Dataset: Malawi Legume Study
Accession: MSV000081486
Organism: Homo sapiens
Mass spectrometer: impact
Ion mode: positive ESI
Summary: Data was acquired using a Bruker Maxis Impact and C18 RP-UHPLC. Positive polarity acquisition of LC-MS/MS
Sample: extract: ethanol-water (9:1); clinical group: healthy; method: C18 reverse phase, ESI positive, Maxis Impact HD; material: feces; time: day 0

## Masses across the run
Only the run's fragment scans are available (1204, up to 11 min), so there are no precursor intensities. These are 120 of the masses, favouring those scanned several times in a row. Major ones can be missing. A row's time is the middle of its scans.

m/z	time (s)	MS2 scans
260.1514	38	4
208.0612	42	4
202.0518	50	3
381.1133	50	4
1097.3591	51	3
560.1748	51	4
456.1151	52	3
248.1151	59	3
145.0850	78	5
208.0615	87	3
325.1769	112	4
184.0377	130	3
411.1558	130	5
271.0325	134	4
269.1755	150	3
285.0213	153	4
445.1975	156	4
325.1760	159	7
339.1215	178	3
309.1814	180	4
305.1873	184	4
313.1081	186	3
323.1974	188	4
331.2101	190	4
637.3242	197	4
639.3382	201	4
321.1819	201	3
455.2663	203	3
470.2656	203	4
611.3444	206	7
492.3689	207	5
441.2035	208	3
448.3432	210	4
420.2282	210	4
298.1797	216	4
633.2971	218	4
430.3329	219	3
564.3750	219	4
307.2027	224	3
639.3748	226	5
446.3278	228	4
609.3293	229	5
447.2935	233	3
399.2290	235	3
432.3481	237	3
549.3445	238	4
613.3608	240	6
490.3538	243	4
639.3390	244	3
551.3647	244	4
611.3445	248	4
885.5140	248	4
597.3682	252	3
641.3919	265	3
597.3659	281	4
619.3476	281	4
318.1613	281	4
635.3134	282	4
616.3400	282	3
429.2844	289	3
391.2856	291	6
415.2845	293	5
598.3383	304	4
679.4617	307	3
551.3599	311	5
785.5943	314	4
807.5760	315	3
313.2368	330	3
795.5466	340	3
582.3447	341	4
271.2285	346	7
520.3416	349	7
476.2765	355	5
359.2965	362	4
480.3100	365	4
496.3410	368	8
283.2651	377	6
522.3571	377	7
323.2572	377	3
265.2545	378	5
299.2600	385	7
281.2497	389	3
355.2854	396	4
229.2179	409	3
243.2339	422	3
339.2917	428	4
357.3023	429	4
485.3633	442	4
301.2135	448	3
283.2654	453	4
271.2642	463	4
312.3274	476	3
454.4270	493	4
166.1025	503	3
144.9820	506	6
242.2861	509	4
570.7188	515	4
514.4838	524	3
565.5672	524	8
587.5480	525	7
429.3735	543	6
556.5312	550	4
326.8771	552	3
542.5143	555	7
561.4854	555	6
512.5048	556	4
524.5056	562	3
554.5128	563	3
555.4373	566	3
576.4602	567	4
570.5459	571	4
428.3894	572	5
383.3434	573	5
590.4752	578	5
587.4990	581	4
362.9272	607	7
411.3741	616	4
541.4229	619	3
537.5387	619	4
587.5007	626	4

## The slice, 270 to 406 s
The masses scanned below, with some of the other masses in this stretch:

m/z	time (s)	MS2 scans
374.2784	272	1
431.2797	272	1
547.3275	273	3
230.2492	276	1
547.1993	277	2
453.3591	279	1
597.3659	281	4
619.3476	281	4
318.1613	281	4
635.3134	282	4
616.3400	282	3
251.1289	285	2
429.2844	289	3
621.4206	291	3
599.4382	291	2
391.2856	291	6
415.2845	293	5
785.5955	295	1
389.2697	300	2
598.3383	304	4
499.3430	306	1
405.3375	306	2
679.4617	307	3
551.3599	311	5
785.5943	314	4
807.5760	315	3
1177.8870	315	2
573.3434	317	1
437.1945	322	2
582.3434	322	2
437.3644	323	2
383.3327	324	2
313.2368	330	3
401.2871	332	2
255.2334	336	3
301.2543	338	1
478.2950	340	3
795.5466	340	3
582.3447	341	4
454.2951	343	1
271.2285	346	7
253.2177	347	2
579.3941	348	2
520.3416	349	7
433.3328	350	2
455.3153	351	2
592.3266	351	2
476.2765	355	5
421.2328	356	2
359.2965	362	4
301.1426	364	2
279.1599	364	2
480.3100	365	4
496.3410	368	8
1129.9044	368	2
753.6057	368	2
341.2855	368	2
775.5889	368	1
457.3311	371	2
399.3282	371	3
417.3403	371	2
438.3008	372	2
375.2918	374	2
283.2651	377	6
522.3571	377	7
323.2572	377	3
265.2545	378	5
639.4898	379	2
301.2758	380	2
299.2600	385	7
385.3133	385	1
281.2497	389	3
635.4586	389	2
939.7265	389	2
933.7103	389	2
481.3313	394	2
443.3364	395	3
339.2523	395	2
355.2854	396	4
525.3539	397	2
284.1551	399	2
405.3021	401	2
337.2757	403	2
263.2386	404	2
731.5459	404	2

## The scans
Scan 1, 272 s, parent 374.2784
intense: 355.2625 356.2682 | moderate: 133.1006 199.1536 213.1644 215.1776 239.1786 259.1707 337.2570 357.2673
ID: Tentative formulas, best first: C22H36N3O2+ 0.44. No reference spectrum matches.

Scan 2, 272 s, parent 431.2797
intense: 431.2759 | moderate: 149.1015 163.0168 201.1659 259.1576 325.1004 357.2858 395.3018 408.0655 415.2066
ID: Ion formula probably C24H40NaO5+. This scan alone may not settle the call.

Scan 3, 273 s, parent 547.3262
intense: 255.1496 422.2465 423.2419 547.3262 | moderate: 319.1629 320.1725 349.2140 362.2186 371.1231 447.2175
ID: Ion formula probably C32H43N4O4+. This scan alone may not settle the call.

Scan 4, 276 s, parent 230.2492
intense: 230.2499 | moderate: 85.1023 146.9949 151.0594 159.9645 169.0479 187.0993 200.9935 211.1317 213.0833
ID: Ion formula probably C14H32NO+. This scan alone may not settle the call.

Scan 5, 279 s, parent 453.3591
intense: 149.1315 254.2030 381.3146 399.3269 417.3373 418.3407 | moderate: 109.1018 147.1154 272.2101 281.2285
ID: Losses from the precursor: 2 H2O to 417.3373, 3 H2O to 399.3269. The ion is C27H49O5+.

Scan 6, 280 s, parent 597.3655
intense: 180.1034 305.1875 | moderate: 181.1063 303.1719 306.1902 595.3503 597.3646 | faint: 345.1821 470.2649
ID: Likely Stercobilinogen, CCC1C(=O)NC(Cc2[nH]c(Cc3[nH]c(CC4NC(=O)C(C)C4CC)c(C)c3CCC(=O)O)c(CCC(=O)O)c2C)C1C (C33H48N4O6, [M+H]+).
Structure candidates for C33H48N4O6 [M+H]+, most likely first:
Stercobilinogen, CCC1C(=O)NC(Cc2[nH]c(Cc3[nH]c(CC4NC(=O)C(C)C4CC)c(C)c3CCC(=O)O)c(CCC(=O)O)c2C)C1C, p=0.72
other, p=0.28

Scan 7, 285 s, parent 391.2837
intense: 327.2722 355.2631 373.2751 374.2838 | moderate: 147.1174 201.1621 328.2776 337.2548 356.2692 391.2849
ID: The ion is C24H39O4+.

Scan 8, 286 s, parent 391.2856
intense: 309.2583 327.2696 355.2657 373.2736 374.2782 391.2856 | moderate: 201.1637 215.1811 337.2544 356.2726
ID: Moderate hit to 12-Ketolithocholic acid, CC(CCC(=O)O)C1CCC2C3CCC4CC(O)CCC4(C)C3CC(=O)C12C; C24H38O4 as [M+H]+. The formula is firmer than the structure. Could also be 3a,7k-chenodeoxy-cholic-acid (CC(CCC(=O)O)C1CCC2C3C(=O)CC4CC(O)CCC4(C)C3CCC12C).

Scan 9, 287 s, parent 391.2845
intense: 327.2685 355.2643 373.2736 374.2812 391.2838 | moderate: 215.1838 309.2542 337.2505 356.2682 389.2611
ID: The ion is C24H39O4+. Likely class: Steroids and steroid derivatives.

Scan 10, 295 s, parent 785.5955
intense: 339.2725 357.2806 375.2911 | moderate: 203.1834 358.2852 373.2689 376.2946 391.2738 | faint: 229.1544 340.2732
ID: The ion is C48H81O8+.

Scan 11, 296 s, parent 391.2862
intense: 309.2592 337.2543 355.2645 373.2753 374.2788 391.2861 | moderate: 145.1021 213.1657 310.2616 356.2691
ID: Peaks explained: 373.2753 C24H37O3+, 355.2645 C24H35O2+, 309.2592 C23H33+. C24H38O4, seen as [M+H]+. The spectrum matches 12-Ketolithocholic acid, CC(CCC(=O)O)C1CCC2C3CCC4CC(O)CCC4(C)C3CC(=O)C12C (MSI level 2).

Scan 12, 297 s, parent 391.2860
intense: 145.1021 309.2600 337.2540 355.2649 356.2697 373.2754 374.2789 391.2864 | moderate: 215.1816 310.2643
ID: Level 2: 12-Ketolithocholic acid | C24H38O4 | [M+H]+ | CC(CCC(=O)O)C1CCC2C3CCC4CC(O)CCC4(C)C3CC(=O)C12C

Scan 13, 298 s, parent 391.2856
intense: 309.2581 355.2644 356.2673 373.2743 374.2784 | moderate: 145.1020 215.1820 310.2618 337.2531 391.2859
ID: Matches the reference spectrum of 12-Ketolithocholic acid. Formula C24H38O4, ion [M+H]+, structure CC(CCC(=O)O)C1CCC2C3CCC4CC(O)CCC4(C)C3CC(=O)C12C.

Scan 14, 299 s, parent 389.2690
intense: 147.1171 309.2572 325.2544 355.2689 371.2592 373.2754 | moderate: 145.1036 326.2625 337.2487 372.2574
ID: Fragment formulas: 371.2592 C24H35O3+, 325.2544 C23H33O+, 309.2572 C23H33+, 147.1171 C11H15+. The ion is C24H37O4+.
Structure candidates for C24H36O4 [M+H]+, most likely first:
3,12-Diketocholanic acid, CC(CCC(=O)O)C1CCC2C3CCC4CC(=O)CCC4(C)C3CC(=O)C12C, p=0.20
other, p=0.80

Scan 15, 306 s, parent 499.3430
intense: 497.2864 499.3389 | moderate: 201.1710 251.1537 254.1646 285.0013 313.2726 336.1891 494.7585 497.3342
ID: No confident formula. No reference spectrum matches.

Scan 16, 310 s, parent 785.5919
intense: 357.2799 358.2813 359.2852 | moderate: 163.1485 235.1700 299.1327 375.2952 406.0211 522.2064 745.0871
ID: The ion is C48H81O8+.

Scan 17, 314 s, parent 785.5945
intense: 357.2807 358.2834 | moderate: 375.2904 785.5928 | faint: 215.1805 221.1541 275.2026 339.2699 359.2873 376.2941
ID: Assigned product ions: 375.2904 C24H39O3+, 357.2807 C24H37O2+, 339.2699 C24H35O+. The ion is C48H81O8+. Likely class: Steroids and steroid derivatives.

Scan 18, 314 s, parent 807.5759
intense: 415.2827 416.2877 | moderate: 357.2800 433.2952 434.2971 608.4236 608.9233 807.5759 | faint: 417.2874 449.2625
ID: The ion is C48H80NaO8+.

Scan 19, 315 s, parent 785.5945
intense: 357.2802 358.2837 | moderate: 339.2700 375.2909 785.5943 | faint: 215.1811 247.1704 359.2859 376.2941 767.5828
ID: The ion is C48H81O8+.

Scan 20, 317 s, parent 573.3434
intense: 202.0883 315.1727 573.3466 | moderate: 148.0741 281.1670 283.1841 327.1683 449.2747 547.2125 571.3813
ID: No confident formula. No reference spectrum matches.

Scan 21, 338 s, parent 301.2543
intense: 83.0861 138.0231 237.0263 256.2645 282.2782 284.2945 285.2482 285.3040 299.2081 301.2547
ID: Small ions: 83.0861 C6H11+. No confident formula. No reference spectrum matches.

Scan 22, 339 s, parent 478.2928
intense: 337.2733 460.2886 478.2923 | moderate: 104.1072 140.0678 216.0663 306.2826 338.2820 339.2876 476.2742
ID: lysophosphatidylethanolamine; LPE 18:2; C23H44NO7P; [M+H]+.

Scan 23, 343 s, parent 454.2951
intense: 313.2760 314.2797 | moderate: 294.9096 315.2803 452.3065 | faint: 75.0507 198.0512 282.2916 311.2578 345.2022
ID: Fragments are those of a lysophosphatidylethanolamine. Mass fits LPE 16:0, C21H44NO7P, as [M+H]+.

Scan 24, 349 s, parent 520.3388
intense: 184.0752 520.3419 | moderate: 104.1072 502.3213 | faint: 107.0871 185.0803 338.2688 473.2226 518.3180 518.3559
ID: Assigned ions: 184.0752 C12H10NO+, 104.1072 C5H14NO+. LPC 18:2, C26H50NO7P, [M+H]+; lysophosphatidylcholine by its class-specific fragments.

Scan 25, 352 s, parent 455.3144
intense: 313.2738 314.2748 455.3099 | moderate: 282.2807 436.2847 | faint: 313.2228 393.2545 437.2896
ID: Ion formula probably C27H44NaO4+. This ion alone may not settle the call.

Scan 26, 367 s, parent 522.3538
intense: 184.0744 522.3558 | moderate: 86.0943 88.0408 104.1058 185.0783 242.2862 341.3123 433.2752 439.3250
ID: Lipid: LPC 18:1 (C26H52NO7P, [M+H]+).

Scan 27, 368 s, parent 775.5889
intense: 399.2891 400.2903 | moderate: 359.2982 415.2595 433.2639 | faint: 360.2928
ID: The ion is C48H80NaO6+. Likely class: Steroids and steroid derivatives.

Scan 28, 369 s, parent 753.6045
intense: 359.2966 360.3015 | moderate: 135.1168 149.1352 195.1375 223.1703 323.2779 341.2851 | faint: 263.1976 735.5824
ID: The ion is C48H81O6+.

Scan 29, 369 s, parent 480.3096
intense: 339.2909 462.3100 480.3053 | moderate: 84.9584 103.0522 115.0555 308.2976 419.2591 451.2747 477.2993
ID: Lipid: LPE 18:1 (C23H46NO7P, [M+H]+).

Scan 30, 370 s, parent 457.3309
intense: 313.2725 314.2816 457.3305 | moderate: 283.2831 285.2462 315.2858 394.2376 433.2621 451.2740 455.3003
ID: Ion formula probably C29H45O4+.

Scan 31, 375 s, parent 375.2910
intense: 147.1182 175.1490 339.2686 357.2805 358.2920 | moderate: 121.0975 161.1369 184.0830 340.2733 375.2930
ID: The ion is C24H39O3+.

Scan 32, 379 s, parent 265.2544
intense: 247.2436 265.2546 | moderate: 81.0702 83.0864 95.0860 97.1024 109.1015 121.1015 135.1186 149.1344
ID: The ion is C18H33O+.

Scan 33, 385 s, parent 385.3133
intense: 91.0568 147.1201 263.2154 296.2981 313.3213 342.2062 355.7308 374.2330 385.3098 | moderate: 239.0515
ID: Ion formula probably C26H41O2+. This scan alone may not settle the call.

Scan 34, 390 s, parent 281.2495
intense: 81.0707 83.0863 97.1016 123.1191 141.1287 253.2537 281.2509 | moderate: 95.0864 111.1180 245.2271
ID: Assigned product ions: 253.2537 C17H33O+, 141.1287 C9H17O+. The ion is C18H33O2+.

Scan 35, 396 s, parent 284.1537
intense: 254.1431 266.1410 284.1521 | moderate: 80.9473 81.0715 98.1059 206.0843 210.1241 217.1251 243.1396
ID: Losses from the precursor: CH2O to 254.1431. No confident formula. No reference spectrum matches.

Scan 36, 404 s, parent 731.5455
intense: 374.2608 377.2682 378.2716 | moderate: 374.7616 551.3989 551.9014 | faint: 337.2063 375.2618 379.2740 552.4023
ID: The ion is C42H76NaO8+.

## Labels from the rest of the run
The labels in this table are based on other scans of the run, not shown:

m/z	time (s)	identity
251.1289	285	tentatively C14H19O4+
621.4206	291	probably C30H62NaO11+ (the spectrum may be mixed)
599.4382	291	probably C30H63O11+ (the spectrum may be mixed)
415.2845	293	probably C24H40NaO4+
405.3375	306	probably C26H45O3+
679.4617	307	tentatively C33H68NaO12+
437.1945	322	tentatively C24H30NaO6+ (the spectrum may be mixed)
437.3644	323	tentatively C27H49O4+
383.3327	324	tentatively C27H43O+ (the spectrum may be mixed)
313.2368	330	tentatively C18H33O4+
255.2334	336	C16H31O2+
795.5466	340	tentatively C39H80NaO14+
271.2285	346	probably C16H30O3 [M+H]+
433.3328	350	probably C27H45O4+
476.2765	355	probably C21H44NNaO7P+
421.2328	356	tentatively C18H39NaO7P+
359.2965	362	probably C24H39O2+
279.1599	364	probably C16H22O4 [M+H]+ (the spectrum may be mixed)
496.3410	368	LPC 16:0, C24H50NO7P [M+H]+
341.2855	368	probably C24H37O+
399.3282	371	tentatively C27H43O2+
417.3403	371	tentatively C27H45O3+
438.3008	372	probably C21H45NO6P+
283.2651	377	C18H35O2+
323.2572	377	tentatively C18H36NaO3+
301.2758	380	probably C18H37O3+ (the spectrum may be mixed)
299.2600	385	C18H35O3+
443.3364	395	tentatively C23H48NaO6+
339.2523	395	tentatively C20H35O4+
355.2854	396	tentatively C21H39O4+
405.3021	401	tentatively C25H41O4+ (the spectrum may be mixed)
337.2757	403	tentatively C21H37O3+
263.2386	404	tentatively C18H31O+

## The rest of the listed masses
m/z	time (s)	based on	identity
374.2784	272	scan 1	unassigned
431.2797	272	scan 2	tentatively C24H40NaO5+
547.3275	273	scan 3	tentatively C32H43N4O4+
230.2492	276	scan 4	tentatively C14H32NO+
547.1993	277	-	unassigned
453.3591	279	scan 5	probably C27H49O5+
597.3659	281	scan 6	likely Stercobilinogen, C33H48N4O6 [M+H]+
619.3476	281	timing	probably [M+Na]+ of the molecule that gives 597.3659 (likely Stercobilinogen)
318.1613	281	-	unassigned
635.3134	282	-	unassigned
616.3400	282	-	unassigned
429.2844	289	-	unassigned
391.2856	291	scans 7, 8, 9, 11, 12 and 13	putatively 12-Ketolithocholic acid, C24H38O4 [M+H]+
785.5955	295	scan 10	C48H81O8+
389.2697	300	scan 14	C24H37O4+
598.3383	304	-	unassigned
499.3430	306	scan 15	unassigned
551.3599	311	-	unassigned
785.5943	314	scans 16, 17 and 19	C48H81O8+
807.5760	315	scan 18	C48H80NaO8+
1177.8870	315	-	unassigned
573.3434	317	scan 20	unassigned
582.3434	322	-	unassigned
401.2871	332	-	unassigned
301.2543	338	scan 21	unassigned
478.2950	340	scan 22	LPE 18:2, C23H44NO7P [M+H]+
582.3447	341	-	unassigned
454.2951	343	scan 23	LPE 16:0, C21H44NO7P [M+H]+
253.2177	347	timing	probably [M+H-H2O]+ of the molecule that gives 271.2285 (C16H30O3)
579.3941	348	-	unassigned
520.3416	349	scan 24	LPC 18:2, C26H50NO7P [M+H]+
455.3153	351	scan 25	tentatively C27H44NaO4+
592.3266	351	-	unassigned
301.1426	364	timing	probably [M+Na]+ of the molecule that gives 279.1599 (C16H22O4)
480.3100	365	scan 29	LPE 18:1, C23H46NO7P [M+H]+
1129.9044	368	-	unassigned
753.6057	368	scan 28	C48H81O6+
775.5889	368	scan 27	C48H80NaO6+
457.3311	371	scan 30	tentatively C29H45O4+
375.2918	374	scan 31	C24H39O3+
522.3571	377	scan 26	LPC 18:1, C26H52NO7P [M+H]+
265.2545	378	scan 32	C18H33O+
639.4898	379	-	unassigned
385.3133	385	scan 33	tentatively C26H41O2+
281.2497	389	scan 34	C18H33O2+
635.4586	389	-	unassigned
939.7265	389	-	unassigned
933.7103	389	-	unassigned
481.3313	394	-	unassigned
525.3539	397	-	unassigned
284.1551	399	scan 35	unassigned
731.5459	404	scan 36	C42H76NaO8+

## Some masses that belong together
- At 281 s, 2 masses probably come from one molecule, likely Stercobilinogen (C33H48N4O6): 597.3659 [M+H]+ and 619.3476 [M+Na]+.
- At 346 s, 2 masses probably come from one molecule, C16H30O3: 271.2285 [M+H]+ and 253.2177 [M+H-H2O]+.
- At 364 s, 2 masses probably come from one molecule, C16H22O4: 279.1599 [M+H]+ and 301.1426 [M+Na]+.